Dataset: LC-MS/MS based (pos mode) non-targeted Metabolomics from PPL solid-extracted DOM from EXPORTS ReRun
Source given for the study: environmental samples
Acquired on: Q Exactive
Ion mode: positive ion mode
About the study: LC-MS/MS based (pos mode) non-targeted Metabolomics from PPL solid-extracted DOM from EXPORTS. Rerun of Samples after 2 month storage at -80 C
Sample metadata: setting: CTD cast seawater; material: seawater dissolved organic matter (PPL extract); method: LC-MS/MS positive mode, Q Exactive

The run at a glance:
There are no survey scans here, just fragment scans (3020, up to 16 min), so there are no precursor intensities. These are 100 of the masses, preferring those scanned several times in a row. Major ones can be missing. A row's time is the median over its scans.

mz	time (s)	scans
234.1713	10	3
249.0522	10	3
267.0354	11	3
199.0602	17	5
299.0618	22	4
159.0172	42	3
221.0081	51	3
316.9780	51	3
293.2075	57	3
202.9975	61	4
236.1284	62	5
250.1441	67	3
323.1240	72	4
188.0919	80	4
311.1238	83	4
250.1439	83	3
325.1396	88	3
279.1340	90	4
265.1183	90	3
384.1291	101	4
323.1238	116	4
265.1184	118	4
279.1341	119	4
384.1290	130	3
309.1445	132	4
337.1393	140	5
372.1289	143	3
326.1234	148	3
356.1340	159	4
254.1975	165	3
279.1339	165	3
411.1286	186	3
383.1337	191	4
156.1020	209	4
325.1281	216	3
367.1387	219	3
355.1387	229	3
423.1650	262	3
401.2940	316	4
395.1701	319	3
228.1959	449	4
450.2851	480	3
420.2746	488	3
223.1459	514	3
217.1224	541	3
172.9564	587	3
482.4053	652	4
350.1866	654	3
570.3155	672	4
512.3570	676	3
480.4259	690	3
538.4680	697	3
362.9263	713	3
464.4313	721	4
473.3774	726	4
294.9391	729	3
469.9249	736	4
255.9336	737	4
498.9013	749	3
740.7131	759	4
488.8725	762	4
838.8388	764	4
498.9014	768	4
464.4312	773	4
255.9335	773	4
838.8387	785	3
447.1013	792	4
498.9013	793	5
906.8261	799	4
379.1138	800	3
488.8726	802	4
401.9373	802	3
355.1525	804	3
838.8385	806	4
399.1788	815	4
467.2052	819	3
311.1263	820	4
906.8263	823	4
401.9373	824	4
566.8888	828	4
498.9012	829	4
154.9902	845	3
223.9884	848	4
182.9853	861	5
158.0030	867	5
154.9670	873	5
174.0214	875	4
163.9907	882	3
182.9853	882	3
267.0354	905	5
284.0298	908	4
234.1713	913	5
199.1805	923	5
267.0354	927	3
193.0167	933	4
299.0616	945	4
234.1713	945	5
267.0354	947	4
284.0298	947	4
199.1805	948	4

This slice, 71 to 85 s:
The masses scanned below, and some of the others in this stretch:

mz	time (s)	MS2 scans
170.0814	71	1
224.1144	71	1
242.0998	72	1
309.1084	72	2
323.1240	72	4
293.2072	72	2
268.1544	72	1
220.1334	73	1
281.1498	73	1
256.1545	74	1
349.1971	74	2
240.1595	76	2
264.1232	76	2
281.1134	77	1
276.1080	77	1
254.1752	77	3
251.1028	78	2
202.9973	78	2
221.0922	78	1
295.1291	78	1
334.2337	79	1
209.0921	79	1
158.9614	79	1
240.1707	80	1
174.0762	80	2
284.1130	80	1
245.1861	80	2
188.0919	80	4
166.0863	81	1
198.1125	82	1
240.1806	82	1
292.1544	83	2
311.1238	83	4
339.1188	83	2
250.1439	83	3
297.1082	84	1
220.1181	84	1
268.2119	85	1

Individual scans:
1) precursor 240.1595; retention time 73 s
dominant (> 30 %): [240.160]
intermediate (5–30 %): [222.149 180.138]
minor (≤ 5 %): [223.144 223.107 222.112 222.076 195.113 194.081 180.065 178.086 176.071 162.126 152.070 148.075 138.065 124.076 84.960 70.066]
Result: Composition C13H22NO3+; not identified further. A better scan would help confirm this.

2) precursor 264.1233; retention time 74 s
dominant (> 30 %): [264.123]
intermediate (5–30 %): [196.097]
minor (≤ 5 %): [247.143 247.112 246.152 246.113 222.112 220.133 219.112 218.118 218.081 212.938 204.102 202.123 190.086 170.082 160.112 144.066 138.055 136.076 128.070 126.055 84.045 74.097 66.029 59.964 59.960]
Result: C14H18NO4+; most likely C14H17NO4 as [M+H]+. No structure assigned.
Assigned peaks: 264.123 C14H18NO4+ (precursor); 246.113 C14H16NO3+ (loss of H2O); 220.133 C13H18NO2+ (loss of CO2); 218.118 C13H16NO2+ (loss of CH2O2); 204.102 C12H14NO2+ (loss of C2H4O2); 202.123 C13H16NO+ (loss of CH2O3); 196.097 C10H14NO3+ (loss of C4H4O); 170.082 C8H12NO3+ (loss of C6H6O); 160.112 C11H14N+ (loss of C3H4O4); 144.066 C6H10NO3+ (loss of C8H8O); 138.055 C7H8NO2+ (loss of C7H10O2); 136.076 C8H10NO+ (loss of C6H8O3); 128.070 C6H10NO2+ (loss of C8H8O2); 126.055 C6H8NO2+ (loss of C8H10O2); 84.045 C4H6NO+ (loss of C10H12O3); 74.097 C4H12N+ (loss of C10H6O4)

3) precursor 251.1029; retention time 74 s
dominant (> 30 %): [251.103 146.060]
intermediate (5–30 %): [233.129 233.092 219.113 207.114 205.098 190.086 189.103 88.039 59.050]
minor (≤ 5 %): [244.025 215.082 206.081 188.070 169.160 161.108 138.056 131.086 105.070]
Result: Composition C12H15N2O4+; not identified further.
Assigned peaks: 251.103 C12H15N2O4+ (precursor); 233.092 C12H13N2O3+ (loss of H2O); 215.082 C12H11N2O2+ (loss of 2 H2O); 207.114 C11H15N2O2+ (loss of CO2); 206.081 C11H12NO3+ (loss of CH3NO); 205.098 C11H13N2O2+ (loss of CH2O2); 189.103 C11H13N2O+ (loss of CH2O3); 188.070 C11H10NO2+ (loss of CH5NO2); 161.108 C10H13N2+ (loss of C2H2O4); 146.060 C9H8NO+ (loss of C3H7NO3); 138.056 C7H8NO2+ (loss of C5H7NO2); 131.086 C10H11+ (loss of C2H4N2O4); 105.070 C8H9+ (loss of C4H6N2O4); 88.039 C3H6NO2+ (loss of C9H9NO2); 59.050 C3H7O+ (loss of C9H8N2O3)

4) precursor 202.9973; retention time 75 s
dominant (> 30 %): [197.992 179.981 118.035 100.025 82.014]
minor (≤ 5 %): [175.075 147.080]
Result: Probably not a sample metabolite as such: magnesium adduct ion, MgC4H7N2O4S+.

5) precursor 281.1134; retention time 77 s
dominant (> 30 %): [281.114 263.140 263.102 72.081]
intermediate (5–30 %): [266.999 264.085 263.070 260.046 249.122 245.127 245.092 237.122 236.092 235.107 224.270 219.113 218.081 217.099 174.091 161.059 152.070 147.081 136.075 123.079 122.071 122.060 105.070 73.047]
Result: Ion formula probably C13H17N2O5+.

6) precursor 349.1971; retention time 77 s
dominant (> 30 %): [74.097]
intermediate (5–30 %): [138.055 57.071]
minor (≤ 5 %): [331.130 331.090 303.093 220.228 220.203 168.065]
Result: Low-mass fragments fit 74.097 C4H12N+, 57.071 C4H9+. Tentative formulas, best first: C15H29N2O7+, score 0.31. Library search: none.

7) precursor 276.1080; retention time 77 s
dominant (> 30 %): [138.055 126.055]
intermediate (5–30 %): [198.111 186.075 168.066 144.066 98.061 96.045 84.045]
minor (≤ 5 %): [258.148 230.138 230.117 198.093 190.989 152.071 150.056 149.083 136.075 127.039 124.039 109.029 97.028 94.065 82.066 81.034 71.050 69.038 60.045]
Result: [M+H-H2O]+ of C11H19NO8, probably N-Acetylmuramic Acid, CC(=O)NC1C(O)OC(CO)C(O)C1OC(C)C(=O)O. Likely class: Organooxygen compounds.
Ranked candidates: N-Acetylmuramic Acid, CC(=O)NC1C(O)OC(CO)C(O)C1OC(C)C(=O)O as [M+H-H2O]+ 0.75; CC(O)=NC1C2OCC(O2)C(O)C1OC(C)C(=O)O as [M+H]+ 0.13; something else 0.12
Assigned peaks: 168.066 C8H10NO3+ (loss of C3H8O4); 144.066 C6H10NO3+ (loss of C5H8O4); 138.055 C7H8NO2+ (loss of C4H10O5); 126.055 C6H8NO2+ (loss of C5H10O5); 109.029 C6H5O2+ (loss of C5H13NO5); 98.061 C5H8NO+ (loss of C6H10O6); 96.045 C5H6NO+ (loss of C6H12O6); 84.045 C4H6NO+ (loss of C7H12O6)

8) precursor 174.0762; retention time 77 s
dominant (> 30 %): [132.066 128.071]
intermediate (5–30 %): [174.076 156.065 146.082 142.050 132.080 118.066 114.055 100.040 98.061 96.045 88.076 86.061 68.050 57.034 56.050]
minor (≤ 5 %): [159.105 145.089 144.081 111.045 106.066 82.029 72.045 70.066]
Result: C7H12NO4+; most likely C7H11NO4 as [M+H]+. No structure assigned.
Assigned peaks: 174.076 C7H12NO4+ (precursor); 156.065 C7H10NO3+ (loss of H2O); 146.082 C6H12NO3+ (loss of CO); 142.050 C6H8NO3+ (loss of CH4O); 132.066 C5H10NO3+ (loss of C2H2O); 128.071 C6H10NO2+ (loss of CH2O2); 114.055 C5H8NO2+ (loss of C2H4O2); 100.040 C4H6NO2+ (loss of C3H6O2); 98.061 C5H8NO+ (loss of C2H4O3); 96.045 C5H6NO+ (loss of C2H6O3); 88.076 C4H10NO+ (loss of C3H2O3); 86.061 C4H8NO+ (loss of C3H4O3); 72.045 C3H6NO+ (loss of C4H6O3); 68.050 C4H6N+ (loss of C3H6O4); 57.034 C3H5O+ (loss of C4H7NO3); 56.050 C3H6N+ (loss of C4H6O4)

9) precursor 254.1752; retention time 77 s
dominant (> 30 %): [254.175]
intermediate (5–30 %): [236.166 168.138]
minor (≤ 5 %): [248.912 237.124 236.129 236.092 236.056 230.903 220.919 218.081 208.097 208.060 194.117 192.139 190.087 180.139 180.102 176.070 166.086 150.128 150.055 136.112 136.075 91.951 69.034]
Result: Ion formula probably C14H24NO3+. A better scan would help confirm this.
Assigned peaks: 254.175 C14H24NO3+ (precursor); 236.166 C14H22NO2+ (loss of H2O); 194.117 C11H16NO2+ (loss of C3H8O); 192.139 C12H18NO+ (loss of C2H6O2); 180.139 C11H18NO+ (loss of C3H6O2); 180.102 C10H14NO2+ (loss of C4H10O); 168.138 C10H18NO+ (loss of C4H6O2); 166.086 C9H12NO2+ (loss of C5H12O); 150.128 C10H16N+ (loss of C4H8O3); 136.112 C9H14N+ (loss of C5H10O3); 136.075 C8H10NO+ (loss of C6H14O2); 69.034 C4H5O+ (loss of C10H19NO2)

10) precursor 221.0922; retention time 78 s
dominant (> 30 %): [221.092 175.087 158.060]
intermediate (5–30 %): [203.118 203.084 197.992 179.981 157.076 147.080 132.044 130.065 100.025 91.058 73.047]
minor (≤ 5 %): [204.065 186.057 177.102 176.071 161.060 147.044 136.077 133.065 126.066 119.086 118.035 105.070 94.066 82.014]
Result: [M+H]+ of C11H12N2O3; best candidate, uncertain: Oxindolylalanine, NC(CC1C(=O)Nc2ccccc21)C(=O)O.
Ranked candidates for C11H12N2O3 [M+H]+: Oxindolylalanine, NC(CC1C(=O)Nc2ccccc21)C(=O)O 0.61; O=C(O)C1CC2c3ccccc3NOC2N1 0.04; 2-(3-amino-2-oxo-3,4-dihydro-1H-quinolin-4-yl)acetic acid, NC1C(=O)Nc2ccccc2C1CC(=O)O 0.04; O=C(O)C1CC2(O)c3ccccc3NC2N1 0.03; something else 0.28
Assigned peaks: 221.092 C11H13N2O3+ (precursor); 177.102 C10H13N2O+ (loss of CO2); 175.087 C10H11N2O+ (loss of CH2O2); 158.060 C10H8NO+ (loss of CH5NO2); 157.076 C10H9N2+ (loss of CH2O2 + H2O); 147.080 C10H11O+ (loss of CH2N2O2); 132.044 C8H6NO+ (loss of C3H7NO2); 130.065 C9H8N+ (loss of C2H5NO3); 105.070 C8H9+ (loss of C3H4N2O3)

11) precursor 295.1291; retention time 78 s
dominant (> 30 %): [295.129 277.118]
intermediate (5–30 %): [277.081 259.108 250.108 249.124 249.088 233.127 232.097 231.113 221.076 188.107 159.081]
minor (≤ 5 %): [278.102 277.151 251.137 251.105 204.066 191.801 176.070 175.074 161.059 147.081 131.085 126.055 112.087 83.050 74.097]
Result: C14H19N2O5+; most likely C14H18N2O5 as [M+H]+. No structure assigned.
Assigned peaks: 295.129 C14H19N2O5+ (precursor); 278.102 C14H16NO5+ (loss of NH3); 259.108 C14H15N2O3+ (loss of 2 H2O); 250.108 C13H16NO4+ (loss of CH3NO); 249.124 C13H17N2O3+ (loss of CH2O2); 249.088 C12H13N2O4+ (loss of C2H6O); 232.097 C13H14NO3+ (loss of CH5NO2); 231.113 C13H15N2O2+ (loss of CH2O2 + H2O); 204.066 C11H10NO3+ (loss of C3H9NO2); 188.107 C12H14NO+ (loss of C2H5NO4); 159.081 C11H11O+ (loss of C3H8N2O4); 147.081 C10H11O+ (loss of C4H8N2O4); 131.085 C10H11+ (loss of C4H8N2O5); 126.055 C6H8NO2+ (loss of C8H11NO3); 83.050 C5H7O+; 74.097 C4H12N+

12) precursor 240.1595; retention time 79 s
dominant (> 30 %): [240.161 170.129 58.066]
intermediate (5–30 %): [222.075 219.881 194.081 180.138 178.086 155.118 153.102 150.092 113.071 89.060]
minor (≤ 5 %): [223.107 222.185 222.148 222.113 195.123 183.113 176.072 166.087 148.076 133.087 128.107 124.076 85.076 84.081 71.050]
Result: Composition C13H22NO3+; not identified further. A better scan would help confirm this.

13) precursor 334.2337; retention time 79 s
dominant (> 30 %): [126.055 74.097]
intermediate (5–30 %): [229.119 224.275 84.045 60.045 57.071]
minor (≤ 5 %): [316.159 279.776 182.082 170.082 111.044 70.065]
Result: Ion formula probably C15H32N3O5+. This ion alone may not settle the call.
Assigned peaks: 170.082 C8H12NO3+; 126.055 C6H8NO2+; 111.044 C6H7O2+; 84.045 C4H6NO+; 74.097 C4H12N+; 60.045 C2H6NO+; 57.071 C4H9+

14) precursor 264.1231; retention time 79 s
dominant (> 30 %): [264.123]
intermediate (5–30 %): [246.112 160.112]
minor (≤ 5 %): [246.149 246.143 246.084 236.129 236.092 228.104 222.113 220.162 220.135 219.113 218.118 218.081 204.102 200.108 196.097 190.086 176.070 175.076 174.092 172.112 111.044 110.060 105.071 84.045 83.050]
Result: Composition C14H18NO4+; not identified further.
Assigned peaks: 264.123 C14H18NO4+ (precursor); 236.129 C13H18NO3+ (loss of CO); 236.092 C12H14NO4+ (loss of C2H4); 222.113 C12H16NO3+ (loss of C2H2O); 220.135 C13H18NO2+ (loss of CO2); 218.118 C13H16NO2+ (loss of CH2O2); 218.081 C12H12NO3+ (loss of C2H6O); 204.102 C12H14NO2+ (loss of C2H4O2); 200.108 C13H14NO+ (loss of CH2O2 + H2O); 196.097 C10H14NO3+ (loss of C4H4O); 190.086 C11H12NO2+ (loss of C3H6O2); 175.076 C11H11O2+ (loss of C3H7NO2); 174.092 C11H12NO+ (loss of C3H6O3); 172.112 C12H14N+ (loss of C2H4O4); 160.112 C11H14N+ (loss of C3H4O4); 111.044 C6H7O2+ (loss of C8H11NO2); 110.060 C6H8NO+ (loss of C8H10O3); 105.071 C8H9+ (loss of C6H9NO4); 84.045 C4H6NO+ (loss of C10H12O3); 83.050 C5H7O+ (loss of C9H11NO3)

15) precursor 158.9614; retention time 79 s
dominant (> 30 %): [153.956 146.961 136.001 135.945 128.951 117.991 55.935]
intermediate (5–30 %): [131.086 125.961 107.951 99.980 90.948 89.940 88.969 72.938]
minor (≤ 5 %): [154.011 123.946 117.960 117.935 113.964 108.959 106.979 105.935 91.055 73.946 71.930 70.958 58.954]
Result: Reads as salt cluster ion.

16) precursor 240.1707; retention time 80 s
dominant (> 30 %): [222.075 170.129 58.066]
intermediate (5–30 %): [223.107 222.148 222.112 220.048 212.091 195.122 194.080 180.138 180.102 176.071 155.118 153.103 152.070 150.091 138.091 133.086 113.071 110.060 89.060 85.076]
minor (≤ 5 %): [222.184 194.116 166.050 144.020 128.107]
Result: Ion formula probably C12H22N3O2+.
Assigned peaks: 180.138 C11H18NO+ (loss of CH4N2O); 180.102 C10H14NO2+ (loss of C2H8N2); 170.129 C8H16N3O+ (loss of C4H6O); 155.118 C8H15N2O+ (loss of C4H7NO); 153.103 C8H13N2O+ (loss of C4H9NO); 150.091 C9H12NO+ (loss of C3H10N2O); 128.107 C7H14NO+ (loss of C5H8N2O); 113.071 C5H9N2O+ (loss of C7H13NO); 110.060 C6H8NO+ (loss of C6H14N2O); 85.076 C4H9N2+ (loss of C8H13NO2); 58.066 C3H8N+ (loss of C9H14N2O2)

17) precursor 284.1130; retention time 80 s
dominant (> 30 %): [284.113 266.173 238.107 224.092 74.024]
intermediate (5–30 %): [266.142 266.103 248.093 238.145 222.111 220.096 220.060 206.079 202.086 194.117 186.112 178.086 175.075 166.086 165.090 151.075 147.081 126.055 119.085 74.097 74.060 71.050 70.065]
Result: C13H18NO6+; most likely C13H17NO6 as [M+H]+. No structure assigned. Likely class: Carboxylic acids and derivatives.
Ranked candidates for C13H17NO6 [M+H]+: CC1(C)CC(=O)C(C=NC(CC(=O)O)C(=O)O)C(=O)C1 0.10; CC(=CC=CC(=O)O)C1CNC(C(=O)O)C1CC(=O)O (in silico) 0.09; something else 0.81
Assigned peaks: 284.113 C13H18NO6+ (precursor); 266.103 C13H16NO5+ (loss of H2O); 248.093 C13H14NO4+ (loss of 2 H2O); 224.092 C11H14NO4+ (loss of C2H4O2); 202.086 C12H12NO2+; 186.112 C9H16NO3+ (loss of C4H2O3); 178.086 C10H12NO2+ (loss of C3H6O4); 175.075 C11H11O2+ (loss of C2H7NO4); 166.086 C9H12NO2+ (loss of C4H6O4); 147.081 C10H11O+ (loss of C3H7NO5); 126.055 C6H8NO2+ (loss of C7H10O4); 119.085 C9H11+ (loss of C4H7NO6); 74.097 C4H12N+; 74.060 C3H8NO+; 74.024 C2H4NO2+; 71.050 C4H7O+; 70.065 C4H8N+

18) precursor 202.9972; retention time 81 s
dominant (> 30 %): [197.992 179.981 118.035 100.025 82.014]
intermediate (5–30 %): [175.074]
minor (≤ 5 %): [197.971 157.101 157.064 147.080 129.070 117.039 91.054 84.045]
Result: Probably not a sample metabolite as such: magnesium adduct ion, MgC4H7N2O4S+.

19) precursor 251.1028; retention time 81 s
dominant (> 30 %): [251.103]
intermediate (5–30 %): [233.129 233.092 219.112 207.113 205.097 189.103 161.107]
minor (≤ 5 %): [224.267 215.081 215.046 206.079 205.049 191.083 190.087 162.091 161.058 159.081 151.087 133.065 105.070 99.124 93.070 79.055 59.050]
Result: Composition C12H15N2O4+; not identified further.
Assigned peaks: 251.103 C12H15N2O4+ (precursor); 233.092 C12H13N2O3+ (loss of H2O); 207.113 C11H15N2O2+ (loss of CO2); 205.097 C11H13N2O2+ (loss of CH2O2); 191.083 C10H11N2O2+ (loss of C2H4O2); 190.087 C11H12NO2+ (loss of CH3NO2); 189.103 C11H13N2O+ (loss of CH2O3); 162.091 C10H12NO+ (loss of C2H3NO3); 161.107 C10H13N2+ (loss of C2H2O4); 159.081 C11H11O+ (loss of CH4N2O3); 151.087 C8H11N2O+ (loss of C4H4O3); 133.065 C9H9O+ (loss of C3H6N2O3); 105.070 C8H9+ (loss of C4H6N2O4); 93.070 C7H9+ (loss of C5H6N2O4); 79.055 C6H7+ (loss of C6H8N2O4); 59.050 C3H7O+ (loss of C9H8N2O3)

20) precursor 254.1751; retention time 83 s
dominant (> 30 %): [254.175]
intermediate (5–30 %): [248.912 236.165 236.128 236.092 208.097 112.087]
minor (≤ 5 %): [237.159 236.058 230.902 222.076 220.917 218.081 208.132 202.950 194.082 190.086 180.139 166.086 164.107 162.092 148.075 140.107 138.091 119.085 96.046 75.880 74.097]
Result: Ion formula probably C14H24NO3+.

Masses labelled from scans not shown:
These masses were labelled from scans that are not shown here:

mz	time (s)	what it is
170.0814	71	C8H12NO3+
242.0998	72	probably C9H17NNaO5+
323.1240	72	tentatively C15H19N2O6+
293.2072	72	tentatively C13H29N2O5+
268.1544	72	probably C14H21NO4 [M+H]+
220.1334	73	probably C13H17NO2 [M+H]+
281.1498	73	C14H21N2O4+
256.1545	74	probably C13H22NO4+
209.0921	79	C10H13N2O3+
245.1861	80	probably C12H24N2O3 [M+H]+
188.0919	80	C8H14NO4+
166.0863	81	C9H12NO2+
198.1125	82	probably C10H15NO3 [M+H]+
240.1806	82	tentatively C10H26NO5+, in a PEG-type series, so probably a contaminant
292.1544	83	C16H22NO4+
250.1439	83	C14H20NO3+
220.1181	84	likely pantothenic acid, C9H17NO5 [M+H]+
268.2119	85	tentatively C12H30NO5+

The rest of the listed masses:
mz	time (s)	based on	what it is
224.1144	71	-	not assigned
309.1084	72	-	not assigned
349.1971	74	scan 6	not assigned
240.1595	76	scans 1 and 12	probably C13H22NO3+
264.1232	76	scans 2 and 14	probably C14H17NO4 [M+H]+
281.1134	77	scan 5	tentatively C13H17N2O5+
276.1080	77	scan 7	likely N-Acetylmuramic Acid, C11H19NO8 [M+H-H2O]+
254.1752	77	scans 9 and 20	tentatively C14H24NO3+
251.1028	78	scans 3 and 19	C12H15N2O4+
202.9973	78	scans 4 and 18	probably a magnesium adduct ion
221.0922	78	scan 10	tentatively Oxindolylalanine, C11H12N2O3 [M+H]+
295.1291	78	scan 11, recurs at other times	probably C14H18N2O5 [M+H]+ (perhaps background, or a peak's tail)
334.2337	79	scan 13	tentatively C15H32N3O5+
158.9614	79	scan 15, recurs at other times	probably a salt cluster ion (perhaps background, or a peak's tail)
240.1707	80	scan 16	tentatively C12H22N3O2+
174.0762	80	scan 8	probably C7H11NO4 [M+H]+
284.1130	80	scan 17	probably C13H17NO6 [M+H]+
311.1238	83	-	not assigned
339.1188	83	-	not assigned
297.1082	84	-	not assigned